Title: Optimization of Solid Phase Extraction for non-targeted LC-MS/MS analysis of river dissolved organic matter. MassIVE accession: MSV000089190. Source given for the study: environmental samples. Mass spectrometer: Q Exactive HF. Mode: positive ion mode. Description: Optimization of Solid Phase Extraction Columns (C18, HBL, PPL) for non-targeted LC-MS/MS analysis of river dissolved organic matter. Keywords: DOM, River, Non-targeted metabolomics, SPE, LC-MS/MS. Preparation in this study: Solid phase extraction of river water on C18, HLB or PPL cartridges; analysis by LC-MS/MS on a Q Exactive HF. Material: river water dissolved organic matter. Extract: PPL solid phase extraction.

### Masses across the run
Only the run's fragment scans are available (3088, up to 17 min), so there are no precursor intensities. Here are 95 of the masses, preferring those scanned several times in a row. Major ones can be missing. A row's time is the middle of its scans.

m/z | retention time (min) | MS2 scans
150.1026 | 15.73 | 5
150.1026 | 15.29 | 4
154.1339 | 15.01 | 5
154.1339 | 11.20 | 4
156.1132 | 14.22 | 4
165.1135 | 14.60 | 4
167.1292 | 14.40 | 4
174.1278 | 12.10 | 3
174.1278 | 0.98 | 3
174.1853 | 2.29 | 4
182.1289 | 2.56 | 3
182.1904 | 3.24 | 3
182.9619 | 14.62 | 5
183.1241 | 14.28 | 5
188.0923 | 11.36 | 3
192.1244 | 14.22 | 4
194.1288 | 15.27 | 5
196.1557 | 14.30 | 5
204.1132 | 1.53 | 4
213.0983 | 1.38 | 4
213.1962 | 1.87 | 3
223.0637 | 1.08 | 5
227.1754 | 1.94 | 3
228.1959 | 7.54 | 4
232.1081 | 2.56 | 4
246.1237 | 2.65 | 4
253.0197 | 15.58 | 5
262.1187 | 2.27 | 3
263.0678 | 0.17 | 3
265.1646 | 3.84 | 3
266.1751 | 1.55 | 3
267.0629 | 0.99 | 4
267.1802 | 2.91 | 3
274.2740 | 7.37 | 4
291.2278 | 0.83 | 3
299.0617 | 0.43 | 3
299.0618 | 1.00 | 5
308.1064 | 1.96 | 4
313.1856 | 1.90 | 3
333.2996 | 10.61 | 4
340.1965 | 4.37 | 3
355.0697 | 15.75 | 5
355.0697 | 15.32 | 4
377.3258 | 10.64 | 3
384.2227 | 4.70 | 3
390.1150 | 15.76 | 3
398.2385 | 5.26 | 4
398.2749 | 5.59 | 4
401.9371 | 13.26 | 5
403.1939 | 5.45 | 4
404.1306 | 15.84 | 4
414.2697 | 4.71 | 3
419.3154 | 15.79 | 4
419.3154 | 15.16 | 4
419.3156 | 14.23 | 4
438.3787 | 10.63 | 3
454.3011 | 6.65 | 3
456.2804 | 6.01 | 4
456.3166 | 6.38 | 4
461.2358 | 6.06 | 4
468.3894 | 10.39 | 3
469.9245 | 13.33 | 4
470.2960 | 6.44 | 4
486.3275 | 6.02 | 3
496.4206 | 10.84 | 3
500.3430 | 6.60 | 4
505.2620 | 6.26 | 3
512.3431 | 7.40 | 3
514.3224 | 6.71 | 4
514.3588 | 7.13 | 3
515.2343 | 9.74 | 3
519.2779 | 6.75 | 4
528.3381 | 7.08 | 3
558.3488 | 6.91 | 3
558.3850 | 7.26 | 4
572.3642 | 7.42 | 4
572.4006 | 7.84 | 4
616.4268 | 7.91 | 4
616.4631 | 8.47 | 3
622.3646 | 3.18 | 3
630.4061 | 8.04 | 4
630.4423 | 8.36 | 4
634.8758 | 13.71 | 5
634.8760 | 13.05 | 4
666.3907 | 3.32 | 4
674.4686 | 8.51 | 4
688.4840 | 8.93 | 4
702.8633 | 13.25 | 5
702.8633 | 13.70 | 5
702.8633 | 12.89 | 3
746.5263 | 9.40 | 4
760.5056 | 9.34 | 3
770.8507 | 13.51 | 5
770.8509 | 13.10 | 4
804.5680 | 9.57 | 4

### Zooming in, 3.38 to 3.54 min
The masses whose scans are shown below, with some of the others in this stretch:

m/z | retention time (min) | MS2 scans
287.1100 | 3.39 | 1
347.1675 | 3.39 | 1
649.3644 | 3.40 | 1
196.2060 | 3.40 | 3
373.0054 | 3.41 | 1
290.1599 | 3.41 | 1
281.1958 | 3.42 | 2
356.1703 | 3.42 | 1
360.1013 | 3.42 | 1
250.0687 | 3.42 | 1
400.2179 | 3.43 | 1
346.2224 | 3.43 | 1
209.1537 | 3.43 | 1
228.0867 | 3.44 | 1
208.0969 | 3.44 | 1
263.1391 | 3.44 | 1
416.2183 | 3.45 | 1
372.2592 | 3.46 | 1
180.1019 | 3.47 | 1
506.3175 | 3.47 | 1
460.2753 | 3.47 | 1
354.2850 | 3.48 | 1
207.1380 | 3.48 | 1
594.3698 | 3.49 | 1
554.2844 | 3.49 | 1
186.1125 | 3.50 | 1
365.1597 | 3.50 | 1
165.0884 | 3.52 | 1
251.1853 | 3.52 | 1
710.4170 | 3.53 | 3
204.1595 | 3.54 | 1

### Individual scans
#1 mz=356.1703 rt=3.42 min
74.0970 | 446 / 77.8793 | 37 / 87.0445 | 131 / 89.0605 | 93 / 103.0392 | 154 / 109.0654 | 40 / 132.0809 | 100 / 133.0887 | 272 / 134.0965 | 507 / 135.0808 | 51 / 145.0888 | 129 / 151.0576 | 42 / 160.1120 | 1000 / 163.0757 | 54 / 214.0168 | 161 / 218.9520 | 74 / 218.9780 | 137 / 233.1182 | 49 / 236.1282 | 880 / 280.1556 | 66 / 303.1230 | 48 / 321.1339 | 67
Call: Peaks explained: 236.1282 C13H18NO3+, 160.1120 C11H14N+. C17H26NO7+; most likely C17H25NO7 as [M+H]+. No structure assigned. Confidence 0.73. Likely class: Benzene and substituted derivatives.

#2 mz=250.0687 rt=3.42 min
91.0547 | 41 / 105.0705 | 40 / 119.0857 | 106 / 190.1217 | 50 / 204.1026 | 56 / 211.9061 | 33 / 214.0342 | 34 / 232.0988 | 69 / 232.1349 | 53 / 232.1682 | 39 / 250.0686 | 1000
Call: Composition C10H13NNaO5+; not identified further. Another ion of the same compound would help confirm this.

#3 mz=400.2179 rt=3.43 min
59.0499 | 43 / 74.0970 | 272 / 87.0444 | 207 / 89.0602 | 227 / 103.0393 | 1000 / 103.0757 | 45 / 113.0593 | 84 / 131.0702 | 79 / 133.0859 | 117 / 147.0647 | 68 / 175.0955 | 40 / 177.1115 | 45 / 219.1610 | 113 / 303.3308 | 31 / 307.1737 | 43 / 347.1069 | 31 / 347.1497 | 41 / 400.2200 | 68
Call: Assigned product ions: 133.0859 C6H13O3+, 131.0702 C6H11O3+, 113.0593 C6H9O2+, 103.0393 C4H7O3+, 89.0602 C4H9O2+, 87.0444 C4H7O2+. Tentative composition C16H34NO10+. Confidence 0.68.

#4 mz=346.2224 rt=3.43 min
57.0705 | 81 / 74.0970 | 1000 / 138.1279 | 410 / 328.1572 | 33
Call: Tentative composition C17H32NO6+. Confidence 0.53.

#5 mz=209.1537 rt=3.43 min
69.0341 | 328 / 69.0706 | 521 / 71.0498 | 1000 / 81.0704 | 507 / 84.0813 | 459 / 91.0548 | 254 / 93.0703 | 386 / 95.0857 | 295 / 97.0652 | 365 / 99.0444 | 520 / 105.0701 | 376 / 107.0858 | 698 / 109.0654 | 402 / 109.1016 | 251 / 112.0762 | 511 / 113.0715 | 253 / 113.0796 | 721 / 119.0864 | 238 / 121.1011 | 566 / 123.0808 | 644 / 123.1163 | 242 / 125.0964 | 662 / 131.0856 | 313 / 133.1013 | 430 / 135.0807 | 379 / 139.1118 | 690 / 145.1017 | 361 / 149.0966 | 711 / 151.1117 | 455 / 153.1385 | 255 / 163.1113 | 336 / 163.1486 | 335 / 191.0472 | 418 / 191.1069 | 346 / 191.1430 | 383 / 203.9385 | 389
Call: Losses from the precursor: H2O to 191.1430, CH2O2 to 163.1486, C2H6O to 163.1113. Low-mass fragments fit 149.0966 C10H13O+, 139.1118 C9H15O+, 125.0964 C8H13O+, 123.0808 C8H11O+, 107.0858 C8H11+.

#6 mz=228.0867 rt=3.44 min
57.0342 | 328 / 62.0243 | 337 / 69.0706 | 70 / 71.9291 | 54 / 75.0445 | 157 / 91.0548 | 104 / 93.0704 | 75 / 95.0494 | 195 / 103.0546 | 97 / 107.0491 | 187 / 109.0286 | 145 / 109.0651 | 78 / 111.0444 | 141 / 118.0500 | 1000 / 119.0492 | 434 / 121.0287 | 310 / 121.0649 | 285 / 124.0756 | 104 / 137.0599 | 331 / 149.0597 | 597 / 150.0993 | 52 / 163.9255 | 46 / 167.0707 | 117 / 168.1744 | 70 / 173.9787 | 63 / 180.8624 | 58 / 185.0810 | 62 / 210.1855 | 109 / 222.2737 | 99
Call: Peaks explained: 149.0597 C9H9O2+, 137.0599 C8H9O2+, 119.0492 C8H7O+, 118.0500 C4H8NO3+, 62.0243 CH4NO2+, 57.0342 C3H5O+. C10H14NO5+; most likely C10H13NO5 as [M+H]+. No structure assigned. Confidence 0.99.
Ranked candidates for C10H13NO5 [M+H]+: [2-hydroxy-3-(2-hydroxyphenoxy)propyl] carbamate, NC(=O)OCC(O)COc1ccccc1O, p=48% | something else, p=52%

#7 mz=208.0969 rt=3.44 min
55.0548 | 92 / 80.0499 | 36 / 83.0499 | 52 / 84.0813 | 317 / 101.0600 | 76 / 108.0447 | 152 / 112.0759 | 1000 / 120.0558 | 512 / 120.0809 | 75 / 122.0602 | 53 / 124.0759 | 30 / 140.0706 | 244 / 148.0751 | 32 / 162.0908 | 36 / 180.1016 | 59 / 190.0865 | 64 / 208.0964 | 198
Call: Assigned product ions: 112.0759 C6H10NO+, 84.0813 C5H10N+. Composition C11H14NO3+; not identified further. Confidence 0.99.

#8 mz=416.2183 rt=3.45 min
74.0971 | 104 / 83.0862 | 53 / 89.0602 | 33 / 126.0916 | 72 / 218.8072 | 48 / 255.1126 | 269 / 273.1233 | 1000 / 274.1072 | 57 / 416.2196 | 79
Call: Tentative composition C22H30N3O5+. Confidence 0.66.

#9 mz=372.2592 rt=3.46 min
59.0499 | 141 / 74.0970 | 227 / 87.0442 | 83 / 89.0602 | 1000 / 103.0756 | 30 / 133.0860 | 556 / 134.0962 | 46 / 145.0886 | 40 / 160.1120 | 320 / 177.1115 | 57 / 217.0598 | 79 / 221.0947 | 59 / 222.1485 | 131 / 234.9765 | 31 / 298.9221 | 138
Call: Composition C16H38NO8+; not identified further. Confidence 0.98. Likely class: Organooxygen compounds. A better scan would help confirm this.

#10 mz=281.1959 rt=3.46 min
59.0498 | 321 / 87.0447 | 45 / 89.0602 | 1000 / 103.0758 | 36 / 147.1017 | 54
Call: C13H29O6+; most likely C13H28O6 as [M+H]+. No structure assigned. Confidence 0.92. Likely class: Organooxygen compounds.
Ranked candidates for C13H28O6 [M+H]+: CC(O)COC(C)COC(C)COCCOCCO (in silico), p=6% | CC(CO)OCC(C)OCC(C)OCCOCCO (in silico), p=6% | OCCCOCCCOCCCOCCOCCO (in silico), p=3% | something else, p=85%

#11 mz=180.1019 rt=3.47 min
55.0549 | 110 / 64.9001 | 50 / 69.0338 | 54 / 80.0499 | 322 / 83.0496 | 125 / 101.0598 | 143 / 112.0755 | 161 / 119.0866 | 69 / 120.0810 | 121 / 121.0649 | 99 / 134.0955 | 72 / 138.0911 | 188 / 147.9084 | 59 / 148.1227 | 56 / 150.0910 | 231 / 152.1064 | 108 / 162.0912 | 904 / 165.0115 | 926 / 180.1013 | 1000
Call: Losses from the precursor: H2O to 162.0912, CH2O to 150.0910, C2H2O to 138.0911, C2H4O2 to 120.0810. C10H14NO2+; most likely C10H13NO2 as [M+H]+. No structure assigned. Confidence 0.86.

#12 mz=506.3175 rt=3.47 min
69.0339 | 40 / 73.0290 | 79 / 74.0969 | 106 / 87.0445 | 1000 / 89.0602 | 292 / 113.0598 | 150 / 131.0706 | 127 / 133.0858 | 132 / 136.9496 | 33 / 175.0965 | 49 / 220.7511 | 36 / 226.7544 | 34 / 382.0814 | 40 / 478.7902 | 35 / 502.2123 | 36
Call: Fragments: 133.0858 C6H13O3+, 113.0598 C6H9O2+, 89.0602 C4H9O2+, 87.0445 C4H7O2+. Tentative composition C21H48NO12+. Confidence 0.69.
Ranked candidates for C21H44O12 [M+NH4]+: OCCOCCOCC(COCCOCCO)(COCCOCCO)COCCOCCO, p=10% | COC(O)COCCOCCOCCOCCOCCOCCOCCOCCOCCO, p=5% | something else, p=85%

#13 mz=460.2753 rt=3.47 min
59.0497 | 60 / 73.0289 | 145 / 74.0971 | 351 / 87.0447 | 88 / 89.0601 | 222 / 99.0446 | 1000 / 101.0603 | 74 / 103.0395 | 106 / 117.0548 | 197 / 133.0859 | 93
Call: Composition C19H42NO11+; not identified further. Confidence 0.92.

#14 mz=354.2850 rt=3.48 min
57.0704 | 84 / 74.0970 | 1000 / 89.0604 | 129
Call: Tentative composition C17H40NO6+. Confidence 0.53.

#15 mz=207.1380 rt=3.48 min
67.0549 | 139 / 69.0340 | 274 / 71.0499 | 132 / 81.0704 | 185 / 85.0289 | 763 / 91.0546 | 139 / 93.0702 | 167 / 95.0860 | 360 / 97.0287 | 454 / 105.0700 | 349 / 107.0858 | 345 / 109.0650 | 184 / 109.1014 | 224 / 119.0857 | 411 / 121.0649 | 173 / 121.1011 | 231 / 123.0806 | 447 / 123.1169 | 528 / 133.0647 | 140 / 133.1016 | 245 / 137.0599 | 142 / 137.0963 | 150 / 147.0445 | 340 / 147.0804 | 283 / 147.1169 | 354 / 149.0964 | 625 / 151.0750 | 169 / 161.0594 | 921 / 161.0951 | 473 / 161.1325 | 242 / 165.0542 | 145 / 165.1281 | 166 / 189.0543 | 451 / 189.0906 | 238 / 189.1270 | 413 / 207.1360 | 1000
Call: Losses from the precursor: H2O to 189.1270, CH2O2 to 161.1325, C4H8 to 151.0750, C2H4O2 to 147.1169. Low-mass fragments fit 149.0964 C10H13O+, 123.1169 C9H15+, 123.0806 C8H11O+, 97.0287 C5H5O2+, 85.0289 C4H5O2+.

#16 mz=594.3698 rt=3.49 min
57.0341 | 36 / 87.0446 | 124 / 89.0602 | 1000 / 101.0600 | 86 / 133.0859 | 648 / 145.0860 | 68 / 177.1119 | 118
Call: C25H56NO14+; most likely C25H52O14 as [M+NH4]+. No structure assigned. Confidence 0.97. Likely class: Glycerolipids.
Ranked candidates for C25H52O14 [M+NH4]+: OCCOCCOCCOCCOCCOCCOCC(O)COCCOCCOCCOCCOCCO (in silico), p=7% | OCCOCCOCCOCCOCCOCCOCCOCCOCCOCCOCCOCC(O)CO (in silico), p=5% | COC(O)COCCOCCOCCOCCOCCOCCOCCOCCOCCOCCOCCO, p=4% | OCCOCCOCCOCCOCCOCCOCCOCC(O)COCCOCCOCCOCCO (in silico), p=3% | something else, p=81%

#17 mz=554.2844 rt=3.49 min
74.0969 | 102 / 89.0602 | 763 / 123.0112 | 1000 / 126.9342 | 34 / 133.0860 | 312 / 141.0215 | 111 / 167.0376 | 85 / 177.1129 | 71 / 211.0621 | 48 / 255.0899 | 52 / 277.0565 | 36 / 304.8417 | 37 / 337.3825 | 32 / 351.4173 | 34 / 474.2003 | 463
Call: Low-mass fragments fit 133.0860 C6H13O3+, 89.0602 C4H9O2+, 74.0969 C4H12N+.

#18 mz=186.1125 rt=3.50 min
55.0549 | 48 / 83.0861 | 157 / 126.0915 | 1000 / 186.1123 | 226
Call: Composition C9H16NO3+; not identified further. Confidence 0.99.

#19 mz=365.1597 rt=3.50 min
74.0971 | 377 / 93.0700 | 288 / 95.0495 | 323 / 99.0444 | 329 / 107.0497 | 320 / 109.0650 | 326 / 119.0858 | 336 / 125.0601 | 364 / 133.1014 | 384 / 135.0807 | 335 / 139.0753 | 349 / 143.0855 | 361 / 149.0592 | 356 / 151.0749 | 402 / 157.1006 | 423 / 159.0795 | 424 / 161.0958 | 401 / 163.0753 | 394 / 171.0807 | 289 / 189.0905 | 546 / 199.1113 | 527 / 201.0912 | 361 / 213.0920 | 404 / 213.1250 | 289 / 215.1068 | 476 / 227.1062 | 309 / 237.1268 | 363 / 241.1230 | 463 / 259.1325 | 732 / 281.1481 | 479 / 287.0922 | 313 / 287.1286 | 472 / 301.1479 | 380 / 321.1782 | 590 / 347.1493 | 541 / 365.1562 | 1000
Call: Losses from the precursor: H2O to 347.1493. Fragment formulas: 259.1325 C16H19O3+, 189.0905 C12H13O2+. C19H25O7+; most likely C19H24O7 as [M+H]+. No structure assigned. Confidence 0.84.

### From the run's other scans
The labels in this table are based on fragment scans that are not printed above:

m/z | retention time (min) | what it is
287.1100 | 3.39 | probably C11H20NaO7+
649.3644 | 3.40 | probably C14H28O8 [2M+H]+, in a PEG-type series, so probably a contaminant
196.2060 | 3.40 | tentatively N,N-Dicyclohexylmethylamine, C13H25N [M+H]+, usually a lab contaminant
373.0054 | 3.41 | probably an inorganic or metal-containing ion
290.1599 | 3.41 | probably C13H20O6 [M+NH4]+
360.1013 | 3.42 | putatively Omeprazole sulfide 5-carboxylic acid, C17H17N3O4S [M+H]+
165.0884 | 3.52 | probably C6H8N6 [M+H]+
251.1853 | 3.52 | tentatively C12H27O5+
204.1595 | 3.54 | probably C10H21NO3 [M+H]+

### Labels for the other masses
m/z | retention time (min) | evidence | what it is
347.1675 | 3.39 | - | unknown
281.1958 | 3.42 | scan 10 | probably C13H28O6 [M+H]+
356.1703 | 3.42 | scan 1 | probably C17H25NO7 [M+H]+
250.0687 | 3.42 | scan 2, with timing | probably [M+Na]+ of the molecule that gives 228.0867 (C10H13NO5)
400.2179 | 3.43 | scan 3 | tentatively C16H34NO10+
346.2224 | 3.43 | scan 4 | tentatively C17H32NO6+
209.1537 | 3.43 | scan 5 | unknown
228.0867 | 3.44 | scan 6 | probably C10H13NO5 [M+H]+
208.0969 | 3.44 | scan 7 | C11H14NO3+
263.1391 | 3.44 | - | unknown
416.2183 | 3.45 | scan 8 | tentatively C22H30N3O5+
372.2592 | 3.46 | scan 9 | probably C16H38NO8+
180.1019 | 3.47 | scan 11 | probably C10H13NO2 [M+H]+
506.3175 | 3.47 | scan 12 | tentatively C21H48NO12+, in a PEG-type series, so probably a contaminant
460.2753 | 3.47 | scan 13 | C19H42NO11+
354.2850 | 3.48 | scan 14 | tentatively C17H40NO6+
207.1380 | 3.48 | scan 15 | unknown
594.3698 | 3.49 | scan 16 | probably C25H52O14 [M+NH4]+
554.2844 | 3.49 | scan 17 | unknown
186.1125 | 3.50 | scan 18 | C9H16NO3+
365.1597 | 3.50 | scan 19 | probably C19H24O7 [M+H]+
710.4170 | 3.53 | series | probably an ethoxylated polymer, in a series 44.026 Da apart in neutral mass

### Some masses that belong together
- At 3.44 min, 2 masses probably come from one molecule, C10H13NO5: 228.0867 [M+H]+ and 250.0687 [M+Na]+.